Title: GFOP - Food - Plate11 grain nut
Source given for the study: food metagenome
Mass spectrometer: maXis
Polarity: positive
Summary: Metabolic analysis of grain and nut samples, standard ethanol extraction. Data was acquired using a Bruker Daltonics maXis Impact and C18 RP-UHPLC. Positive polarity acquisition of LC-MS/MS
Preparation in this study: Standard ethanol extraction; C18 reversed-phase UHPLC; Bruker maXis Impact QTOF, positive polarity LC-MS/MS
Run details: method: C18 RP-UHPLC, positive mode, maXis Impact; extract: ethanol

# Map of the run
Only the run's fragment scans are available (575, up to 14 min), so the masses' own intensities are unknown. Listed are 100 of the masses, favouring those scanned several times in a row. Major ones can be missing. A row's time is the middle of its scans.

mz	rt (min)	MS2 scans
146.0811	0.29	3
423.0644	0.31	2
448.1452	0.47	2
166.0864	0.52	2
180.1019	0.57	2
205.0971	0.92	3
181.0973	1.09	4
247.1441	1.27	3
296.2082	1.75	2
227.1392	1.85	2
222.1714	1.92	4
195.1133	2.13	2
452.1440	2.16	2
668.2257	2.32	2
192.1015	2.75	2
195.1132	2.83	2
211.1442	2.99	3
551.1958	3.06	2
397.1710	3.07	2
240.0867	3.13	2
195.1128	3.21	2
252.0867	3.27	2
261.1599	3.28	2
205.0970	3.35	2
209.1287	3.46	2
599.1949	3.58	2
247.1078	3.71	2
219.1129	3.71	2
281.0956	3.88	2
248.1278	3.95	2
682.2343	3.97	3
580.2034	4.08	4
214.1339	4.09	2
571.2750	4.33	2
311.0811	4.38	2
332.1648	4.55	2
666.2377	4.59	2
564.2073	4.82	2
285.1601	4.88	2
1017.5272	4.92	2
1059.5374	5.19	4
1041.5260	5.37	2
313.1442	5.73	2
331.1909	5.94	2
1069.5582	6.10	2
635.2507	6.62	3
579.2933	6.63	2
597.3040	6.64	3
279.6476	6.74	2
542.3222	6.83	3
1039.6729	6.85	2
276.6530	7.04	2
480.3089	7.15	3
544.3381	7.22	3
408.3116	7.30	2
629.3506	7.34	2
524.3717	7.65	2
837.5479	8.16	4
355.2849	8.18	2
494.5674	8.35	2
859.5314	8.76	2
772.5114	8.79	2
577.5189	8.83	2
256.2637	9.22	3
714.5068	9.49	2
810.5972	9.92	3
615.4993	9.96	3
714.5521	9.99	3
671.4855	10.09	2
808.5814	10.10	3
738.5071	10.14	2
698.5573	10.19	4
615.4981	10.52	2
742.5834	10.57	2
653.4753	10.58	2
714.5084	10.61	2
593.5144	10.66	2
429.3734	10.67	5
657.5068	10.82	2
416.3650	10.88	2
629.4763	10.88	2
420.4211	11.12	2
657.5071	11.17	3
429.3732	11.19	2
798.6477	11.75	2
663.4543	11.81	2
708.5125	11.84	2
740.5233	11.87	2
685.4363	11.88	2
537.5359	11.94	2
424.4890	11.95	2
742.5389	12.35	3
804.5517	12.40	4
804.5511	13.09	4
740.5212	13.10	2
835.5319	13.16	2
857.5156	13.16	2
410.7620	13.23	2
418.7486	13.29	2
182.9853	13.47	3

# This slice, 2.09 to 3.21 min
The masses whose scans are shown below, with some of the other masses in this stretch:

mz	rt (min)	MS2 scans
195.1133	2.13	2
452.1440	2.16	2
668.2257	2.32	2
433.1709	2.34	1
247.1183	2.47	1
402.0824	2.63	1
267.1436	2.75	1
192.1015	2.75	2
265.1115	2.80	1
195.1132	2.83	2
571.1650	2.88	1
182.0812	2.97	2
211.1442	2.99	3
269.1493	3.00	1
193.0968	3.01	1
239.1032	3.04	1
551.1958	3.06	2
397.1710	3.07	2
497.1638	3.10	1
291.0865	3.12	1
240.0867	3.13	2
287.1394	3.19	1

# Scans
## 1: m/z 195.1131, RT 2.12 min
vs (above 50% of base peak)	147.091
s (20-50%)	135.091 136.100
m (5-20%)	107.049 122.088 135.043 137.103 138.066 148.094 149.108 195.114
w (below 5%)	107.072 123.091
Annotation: Best ion formula, uncertain: C10H15N2O2+. This spectrum alone may not be enough to confirm it. Estimated probability 0.84.
Fragment ions: 195.114: precursor; 149.108: C9H13N2+; 147.091: C9H11N2+; 136.100: C8H12N2+•; 135.091: C8H11N2+; 135.043: C8H7O2+; 123.091: C7H11N2+; 107.049: C7H7O+

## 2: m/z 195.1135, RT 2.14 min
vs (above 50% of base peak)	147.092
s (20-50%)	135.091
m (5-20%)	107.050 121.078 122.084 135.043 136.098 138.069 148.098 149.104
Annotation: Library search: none. Ranked ion formulas (unconfirmed): C10H15N2O2+ 0.45. Losses from the precursor: C2H4O2 to 135.091. By mass alone: 147.092 C9H11N2+, 135.091 C8H11N2+.

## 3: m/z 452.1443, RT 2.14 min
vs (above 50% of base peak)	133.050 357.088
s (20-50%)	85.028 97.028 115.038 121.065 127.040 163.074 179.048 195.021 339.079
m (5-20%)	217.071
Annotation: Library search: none. No formula scored well. By mass alone: 133.050 C5H9O4+, 85.028 C4H5O2+.

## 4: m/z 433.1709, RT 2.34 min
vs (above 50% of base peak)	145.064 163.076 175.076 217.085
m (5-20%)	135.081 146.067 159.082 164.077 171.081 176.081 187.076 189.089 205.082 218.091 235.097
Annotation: Composition C19H29O11+; not identified further. Estimated probability 1.00.
Fragment ions: 235.097: C13H15O4+; 217.085: C13H13O3+; 187.076: C12H11O2+; 175.076: C11H11O2+; 171.081: C12H11O+; 163.076: C10H11O2+; 145.064: C10H9O+; 135.081: C9H11O+

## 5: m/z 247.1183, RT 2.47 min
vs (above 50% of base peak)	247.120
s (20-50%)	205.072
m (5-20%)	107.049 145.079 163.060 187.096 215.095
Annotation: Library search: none. No formula scored well. Losses from the precursor: C3H6 to 205.072, C2H4O2 to 187.096.

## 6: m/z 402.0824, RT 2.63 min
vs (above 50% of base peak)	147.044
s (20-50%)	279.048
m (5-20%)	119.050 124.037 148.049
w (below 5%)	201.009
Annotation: Composition C19H16NO9+; not identified further. Estimated probability 0.98. Likely class: Carboxylic acids and derivatives.
Fragment ions: 147.044: C9H7O2+; 119.050: C8H7O+

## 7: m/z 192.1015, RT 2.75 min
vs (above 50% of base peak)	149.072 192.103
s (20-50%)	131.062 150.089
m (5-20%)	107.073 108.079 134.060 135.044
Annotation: Composition C11H14NO2+; not identified further. This scan alone may not settle the call. Some main peaks are unassigned, so the spectrum may be mixed.

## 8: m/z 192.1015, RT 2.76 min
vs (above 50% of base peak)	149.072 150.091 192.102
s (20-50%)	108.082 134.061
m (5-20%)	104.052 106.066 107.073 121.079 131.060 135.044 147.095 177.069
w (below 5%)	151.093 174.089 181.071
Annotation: Composition C11H14NO2+; not identified further. This scan alone may not settle the call.

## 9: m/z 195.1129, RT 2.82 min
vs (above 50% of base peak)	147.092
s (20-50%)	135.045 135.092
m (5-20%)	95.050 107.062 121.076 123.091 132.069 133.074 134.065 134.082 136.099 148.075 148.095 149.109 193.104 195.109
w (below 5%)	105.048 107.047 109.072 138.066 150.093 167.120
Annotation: Best ion formula, uncertain: C10H15N2O2+. This spectrum alone may not be enough to confirm it. Estimated probability 0.83.
Fragment ions: 149.109: C9H13N2+; 147.092: C9H11N2+; 136.099: C8H12N2+•; 135.092: C8H11N2+; 135.045: C8H7O2+; 121.076: C7H9N2+; 95.050: C6H7O+

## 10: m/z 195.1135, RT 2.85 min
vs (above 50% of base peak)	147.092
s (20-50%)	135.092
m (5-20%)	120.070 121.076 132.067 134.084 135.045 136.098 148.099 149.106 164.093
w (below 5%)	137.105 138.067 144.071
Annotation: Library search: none. Ranked ion formulas (unconfirmed): C10H15N2O2+ 0.61. Top candidate: [M+H]+ of C10H14N2O2. Under C10H15N2O2+: assigned product ions: 147.092 C9H11N2+, 135.092 C8H11N2+, 135.045 C8H7O2+, 121.076 C7H9N2+. Losses from the precursor: C2H4O2 to 135.092.

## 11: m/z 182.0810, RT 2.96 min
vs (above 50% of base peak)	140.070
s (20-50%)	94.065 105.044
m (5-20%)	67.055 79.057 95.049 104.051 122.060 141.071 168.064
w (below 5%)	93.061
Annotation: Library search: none. No formula scored well. Losses from the precursor: C2H2O to 140.070, C2H4O2 to 122.060. By mass alone: 122.060 C7H8NO+, 95.049 C6H7O+, 94.065 C6H8N+.

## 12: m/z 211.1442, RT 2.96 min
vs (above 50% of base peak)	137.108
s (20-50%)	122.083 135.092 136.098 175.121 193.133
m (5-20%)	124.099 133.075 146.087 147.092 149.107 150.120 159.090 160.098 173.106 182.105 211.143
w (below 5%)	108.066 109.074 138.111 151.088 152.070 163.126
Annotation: Best ion formula, uncertain: C11H19N2O2+. This spectrum alone may not be enough to confirm it. Estimated probability 0.79.
Fragment ions: 211.143: precursor; 193.133: C11H17N2O+; 152.070: C8H10NO2+; 149.107: C9H13N2+; 147.092: C9H11N2+; 137.108: C8H13N2+; 135.092: C8H11N2+

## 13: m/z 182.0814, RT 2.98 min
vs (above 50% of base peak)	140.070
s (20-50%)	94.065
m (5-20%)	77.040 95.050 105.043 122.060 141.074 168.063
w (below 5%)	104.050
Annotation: Likely formula C9H11NO3 ([M+H]+, ion C9H12NO3+). Estimated probability 0.99. Likely class: Pyridines and derivatives.
Fragment ions: 140.070: C7H10NO2+; 122.060: C7H8NO+; 104.050: C7H6N+; 95.050: C6H7O+; 94.065: C6H8N+; 77.040: C6H5+

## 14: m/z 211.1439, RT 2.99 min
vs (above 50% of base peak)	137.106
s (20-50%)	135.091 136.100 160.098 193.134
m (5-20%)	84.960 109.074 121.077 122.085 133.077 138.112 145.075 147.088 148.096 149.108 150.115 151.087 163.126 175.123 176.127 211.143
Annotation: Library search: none. No formula scored well. Losses from the precursor: H2O to 193.134, 2 H2O to 175.123. By mass alone: 151.087 C8H11N2O+, 149.108 C9H13N2+.

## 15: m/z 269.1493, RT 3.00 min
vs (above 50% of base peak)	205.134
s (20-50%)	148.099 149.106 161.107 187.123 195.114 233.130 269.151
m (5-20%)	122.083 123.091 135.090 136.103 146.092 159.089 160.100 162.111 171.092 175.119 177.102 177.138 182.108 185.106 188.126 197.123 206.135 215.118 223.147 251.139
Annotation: Likely formula C13H20N2O4 ([M+H]+, ion C13H21N2O4+). Estimated probability 0.97.
Fragment ions: 269.151: precursor; 251.139: C13H19N2O3+; 233.130: C13H17N2O2+; 215.118: C13H15N2O+; 205.134: C12H17N2O+; 195.114: C10H15N2O2+; 187.123: C12H15N2+; 177.138: C11H17N2+; 177.102: C10H13N2O+; 171.092: C11H11N2+; 161.107: C10H13N2+; 148.099: C9H12N2+•; 123.091: C7H11N2+

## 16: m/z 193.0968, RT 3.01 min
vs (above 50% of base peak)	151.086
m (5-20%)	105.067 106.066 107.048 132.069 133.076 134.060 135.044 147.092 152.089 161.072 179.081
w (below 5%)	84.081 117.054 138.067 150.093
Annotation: Likely formula C10H12N2O2 ([M+H]+, ion C10H13N2O2+).

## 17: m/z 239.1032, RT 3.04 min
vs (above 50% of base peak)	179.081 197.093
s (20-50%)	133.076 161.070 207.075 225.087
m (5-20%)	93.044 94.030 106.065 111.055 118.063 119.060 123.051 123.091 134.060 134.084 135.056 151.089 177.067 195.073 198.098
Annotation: Likely formula C11H14N2O4 ([M+H]+, ion C11H15N2O4+). Estimated probability 0.99.
Ranked candidates for C11H14N2O4 [M+H]+: 0.27 4-[(2-methoxycarbonyl-4-pyridinyl)amino]butanoic acid, COC(=O)c1cc(NCCCC(=O)O)ccn1; 0.73 none of these
Fragment ions: 225.087: C10H13N2O4+; 197.093: C9H13N2O3+; 177.067: C9H9N2O2+; 135.056: C7H7N2O+; 134.060: C8H8NO+; 133.076: C8H9N2+; 119.060: C7H7N2+; 111.055: C5H7N2O+; 106.065: C7H8N+; 93.044: C5H5N2+

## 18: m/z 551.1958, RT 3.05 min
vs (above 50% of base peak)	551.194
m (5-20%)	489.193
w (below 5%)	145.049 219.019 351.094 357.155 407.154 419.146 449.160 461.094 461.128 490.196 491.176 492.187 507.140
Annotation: Likely formula C21H36O15 ([M+Na]+, ion C21H36NaO15+).

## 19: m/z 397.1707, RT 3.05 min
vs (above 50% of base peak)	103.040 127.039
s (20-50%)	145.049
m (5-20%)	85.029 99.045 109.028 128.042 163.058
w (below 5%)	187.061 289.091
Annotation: Likely formula C16H28O11 ([M+H]+, ion C16H29O11+). Estimated probability 0.98. Likely class: Saccharolipids.
Fragment ions: 187.061: C8H11O5+; 145.049: C6H9O4+; 127.039: C6H7O3+; 109.028: C6H5O2+; 103.040: C4H7O3+; 99.045: C5H7O2+; 85.029: C4H5O2+

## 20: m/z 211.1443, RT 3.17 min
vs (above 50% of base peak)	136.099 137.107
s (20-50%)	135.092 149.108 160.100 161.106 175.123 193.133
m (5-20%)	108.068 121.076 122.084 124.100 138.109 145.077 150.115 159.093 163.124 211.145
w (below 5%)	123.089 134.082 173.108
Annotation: Likely formula C11H18N2O2 ([M+H]+, ion C11H19N2O2+). Estimated probability 0.99. Likely class: Diazines.
Fragment ions: 211.145: precursor; 193.133: C11H17N2O+; 175.123: C11H15N2+; 163.124: C10H15N2+; 160.100: C10H12N2+•; 150.115: C9H14N2+•; 149.108: C9H13N2+; 145.077: C9H9N2+; 137.107: C8H13N2+; 136.099: C8H12N2+•; 135.092: C8H11N2+; 122.084: C7H10N2+•; 121.076: C7H9N2+

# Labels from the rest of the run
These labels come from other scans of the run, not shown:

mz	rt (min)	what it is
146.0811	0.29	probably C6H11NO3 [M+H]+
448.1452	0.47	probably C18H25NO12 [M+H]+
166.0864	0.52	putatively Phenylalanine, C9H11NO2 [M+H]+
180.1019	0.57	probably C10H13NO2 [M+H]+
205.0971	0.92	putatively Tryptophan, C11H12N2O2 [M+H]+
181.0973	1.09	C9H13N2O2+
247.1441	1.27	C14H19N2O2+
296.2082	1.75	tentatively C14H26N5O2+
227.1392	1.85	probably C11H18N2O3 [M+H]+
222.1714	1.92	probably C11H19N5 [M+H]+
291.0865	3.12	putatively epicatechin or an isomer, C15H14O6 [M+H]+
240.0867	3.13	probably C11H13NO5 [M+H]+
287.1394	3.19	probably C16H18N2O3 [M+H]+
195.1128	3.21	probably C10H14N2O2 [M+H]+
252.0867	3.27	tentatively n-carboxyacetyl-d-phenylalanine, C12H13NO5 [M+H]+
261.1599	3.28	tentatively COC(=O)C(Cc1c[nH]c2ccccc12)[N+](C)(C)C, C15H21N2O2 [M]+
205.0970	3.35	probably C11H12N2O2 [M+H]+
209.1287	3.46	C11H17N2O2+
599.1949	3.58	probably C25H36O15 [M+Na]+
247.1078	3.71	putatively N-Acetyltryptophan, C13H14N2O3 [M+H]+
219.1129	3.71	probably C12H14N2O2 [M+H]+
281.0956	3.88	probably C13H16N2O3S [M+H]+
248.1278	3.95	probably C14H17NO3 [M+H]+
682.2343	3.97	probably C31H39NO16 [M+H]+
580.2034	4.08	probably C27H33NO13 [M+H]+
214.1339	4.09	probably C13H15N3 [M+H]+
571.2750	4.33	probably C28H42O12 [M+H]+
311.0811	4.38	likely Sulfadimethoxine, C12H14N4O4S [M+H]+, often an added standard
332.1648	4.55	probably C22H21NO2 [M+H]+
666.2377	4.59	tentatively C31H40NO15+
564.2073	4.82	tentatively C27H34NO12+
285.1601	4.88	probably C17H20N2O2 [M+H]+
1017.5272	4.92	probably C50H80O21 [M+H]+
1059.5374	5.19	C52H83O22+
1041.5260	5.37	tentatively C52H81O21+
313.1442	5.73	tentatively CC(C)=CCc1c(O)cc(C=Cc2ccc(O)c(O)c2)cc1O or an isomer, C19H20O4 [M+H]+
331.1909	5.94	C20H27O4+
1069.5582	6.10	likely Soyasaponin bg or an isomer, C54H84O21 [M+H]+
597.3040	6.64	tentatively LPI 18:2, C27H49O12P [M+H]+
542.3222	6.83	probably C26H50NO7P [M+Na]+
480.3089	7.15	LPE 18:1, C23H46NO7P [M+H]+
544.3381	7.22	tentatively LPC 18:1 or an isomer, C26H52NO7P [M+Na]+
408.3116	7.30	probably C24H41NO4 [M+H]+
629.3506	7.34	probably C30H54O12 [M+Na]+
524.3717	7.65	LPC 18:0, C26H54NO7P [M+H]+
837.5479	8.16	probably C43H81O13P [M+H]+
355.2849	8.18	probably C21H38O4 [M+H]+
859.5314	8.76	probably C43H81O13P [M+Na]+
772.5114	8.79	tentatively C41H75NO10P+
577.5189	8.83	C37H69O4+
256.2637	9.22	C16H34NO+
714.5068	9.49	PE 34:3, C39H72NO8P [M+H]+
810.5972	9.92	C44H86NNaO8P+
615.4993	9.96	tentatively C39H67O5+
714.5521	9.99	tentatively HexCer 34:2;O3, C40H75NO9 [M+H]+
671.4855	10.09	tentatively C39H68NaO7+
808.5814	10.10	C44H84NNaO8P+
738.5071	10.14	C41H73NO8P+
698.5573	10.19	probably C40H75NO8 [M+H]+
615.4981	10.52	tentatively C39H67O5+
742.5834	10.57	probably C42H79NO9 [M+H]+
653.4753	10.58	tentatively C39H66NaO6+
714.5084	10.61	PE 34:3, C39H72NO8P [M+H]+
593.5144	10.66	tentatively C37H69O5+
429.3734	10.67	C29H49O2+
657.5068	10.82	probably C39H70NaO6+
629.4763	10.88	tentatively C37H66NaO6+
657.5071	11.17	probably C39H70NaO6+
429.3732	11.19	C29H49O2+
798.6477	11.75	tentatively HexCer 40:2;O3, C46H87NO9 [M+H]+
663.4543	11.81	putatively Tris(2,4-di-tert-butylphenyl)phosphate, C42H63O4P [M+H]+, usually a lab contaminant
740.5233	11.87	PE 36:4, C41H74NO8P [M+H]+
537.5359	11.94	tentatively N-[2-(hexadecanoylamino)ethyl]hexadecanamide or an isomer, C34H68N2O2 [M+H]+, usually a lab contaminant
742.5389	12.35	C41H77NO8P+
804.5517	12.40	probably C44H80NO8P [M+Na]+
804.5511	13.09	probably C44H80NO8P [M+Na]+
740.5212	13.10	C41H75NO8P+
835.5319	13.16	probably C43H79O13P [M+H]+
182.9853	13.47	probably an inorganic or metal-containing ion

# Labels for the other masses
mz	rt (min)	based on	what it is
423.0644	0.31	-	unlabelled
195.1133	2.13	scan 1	tentatively C10H15N2O2+
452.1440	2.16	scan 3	unlabelled
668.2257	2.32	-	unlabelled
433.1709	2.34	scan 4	C19H29O11+
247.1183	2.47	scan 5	unlabelled
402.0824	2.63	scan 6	C19H16NO9+
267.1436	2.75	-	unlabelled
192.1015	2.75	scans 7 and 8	probably C11H14NO2+ (the spectrum may be mixed)
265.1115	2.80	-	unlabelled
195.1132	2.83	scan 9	tentatively C10H15N2O2+
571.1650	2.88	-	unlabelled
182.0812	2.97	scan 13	probably C9H11NO3 [M+H]+
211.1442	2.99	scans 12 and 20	probably C11H18N2O2 [M+H]+
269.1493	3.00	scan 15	probably C13H20N2O4 [M+H]+
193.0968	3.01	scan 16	probably C10H12N2O2 [M+H]+
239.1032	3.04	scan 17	probably C11H14N2O4 [M+H]+
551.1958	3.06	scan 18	probably C21H36O15 [M+Na]+
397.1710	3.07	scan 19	probably C16H28O11 [M+H]+
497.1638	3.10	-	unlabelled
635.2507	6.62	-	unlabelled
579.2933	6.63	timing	probably [M+H-H2O]+ of the molecule that gives 597.3040 (tentatively LPI 18:2)
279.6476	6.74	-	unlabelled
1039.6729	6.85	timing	probably [2M+H]+ of the molecule that gives 542.3222 (C26H50NO7P)
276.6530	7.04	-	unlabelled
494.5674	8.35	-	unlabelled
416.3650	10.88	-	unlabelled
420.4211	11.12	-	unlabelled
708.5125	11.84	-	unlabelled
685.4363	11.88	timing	probably [M+Na]+ of the molecule that gives 663.4543 (putatively Tris(2,4-di-tert-butylphenyl)phosphate), usually a lab contaminant
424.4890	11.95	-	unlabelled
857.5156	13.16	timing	probably [M+Na]+ of the molecule that gives 835.5319 (C43H79O13P)
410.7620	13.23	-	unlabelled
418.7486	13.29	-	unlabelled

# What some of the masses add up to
- At 6.64 min, 2 masses probably come from one molecule, tentatively LPI 18:2 (C27H49O12P): 597.3040 [M+H]+ and 579.2933 [M+H-H2O]+.
- At 6.83 min, 2 masses probably come from one molecule, C26H50NO7P: 542.3222 [M+Na]+ and 1039.6729 [2M+H]+.
- At 11.81 min, 2 masses probably come from one molecule, putatively Tris(2,4-di-tert-butylphenyl)phosphate (C42H63O4P), usually a lab contaminant: 663.4543 [M+H]+ and 685.4363 [M+Na]+.
- At 13.16 min, 2 masses probably come from one molecule, C43H79O13P: 835.5319 [M+H]+ and 857.5156 [M+Na]+.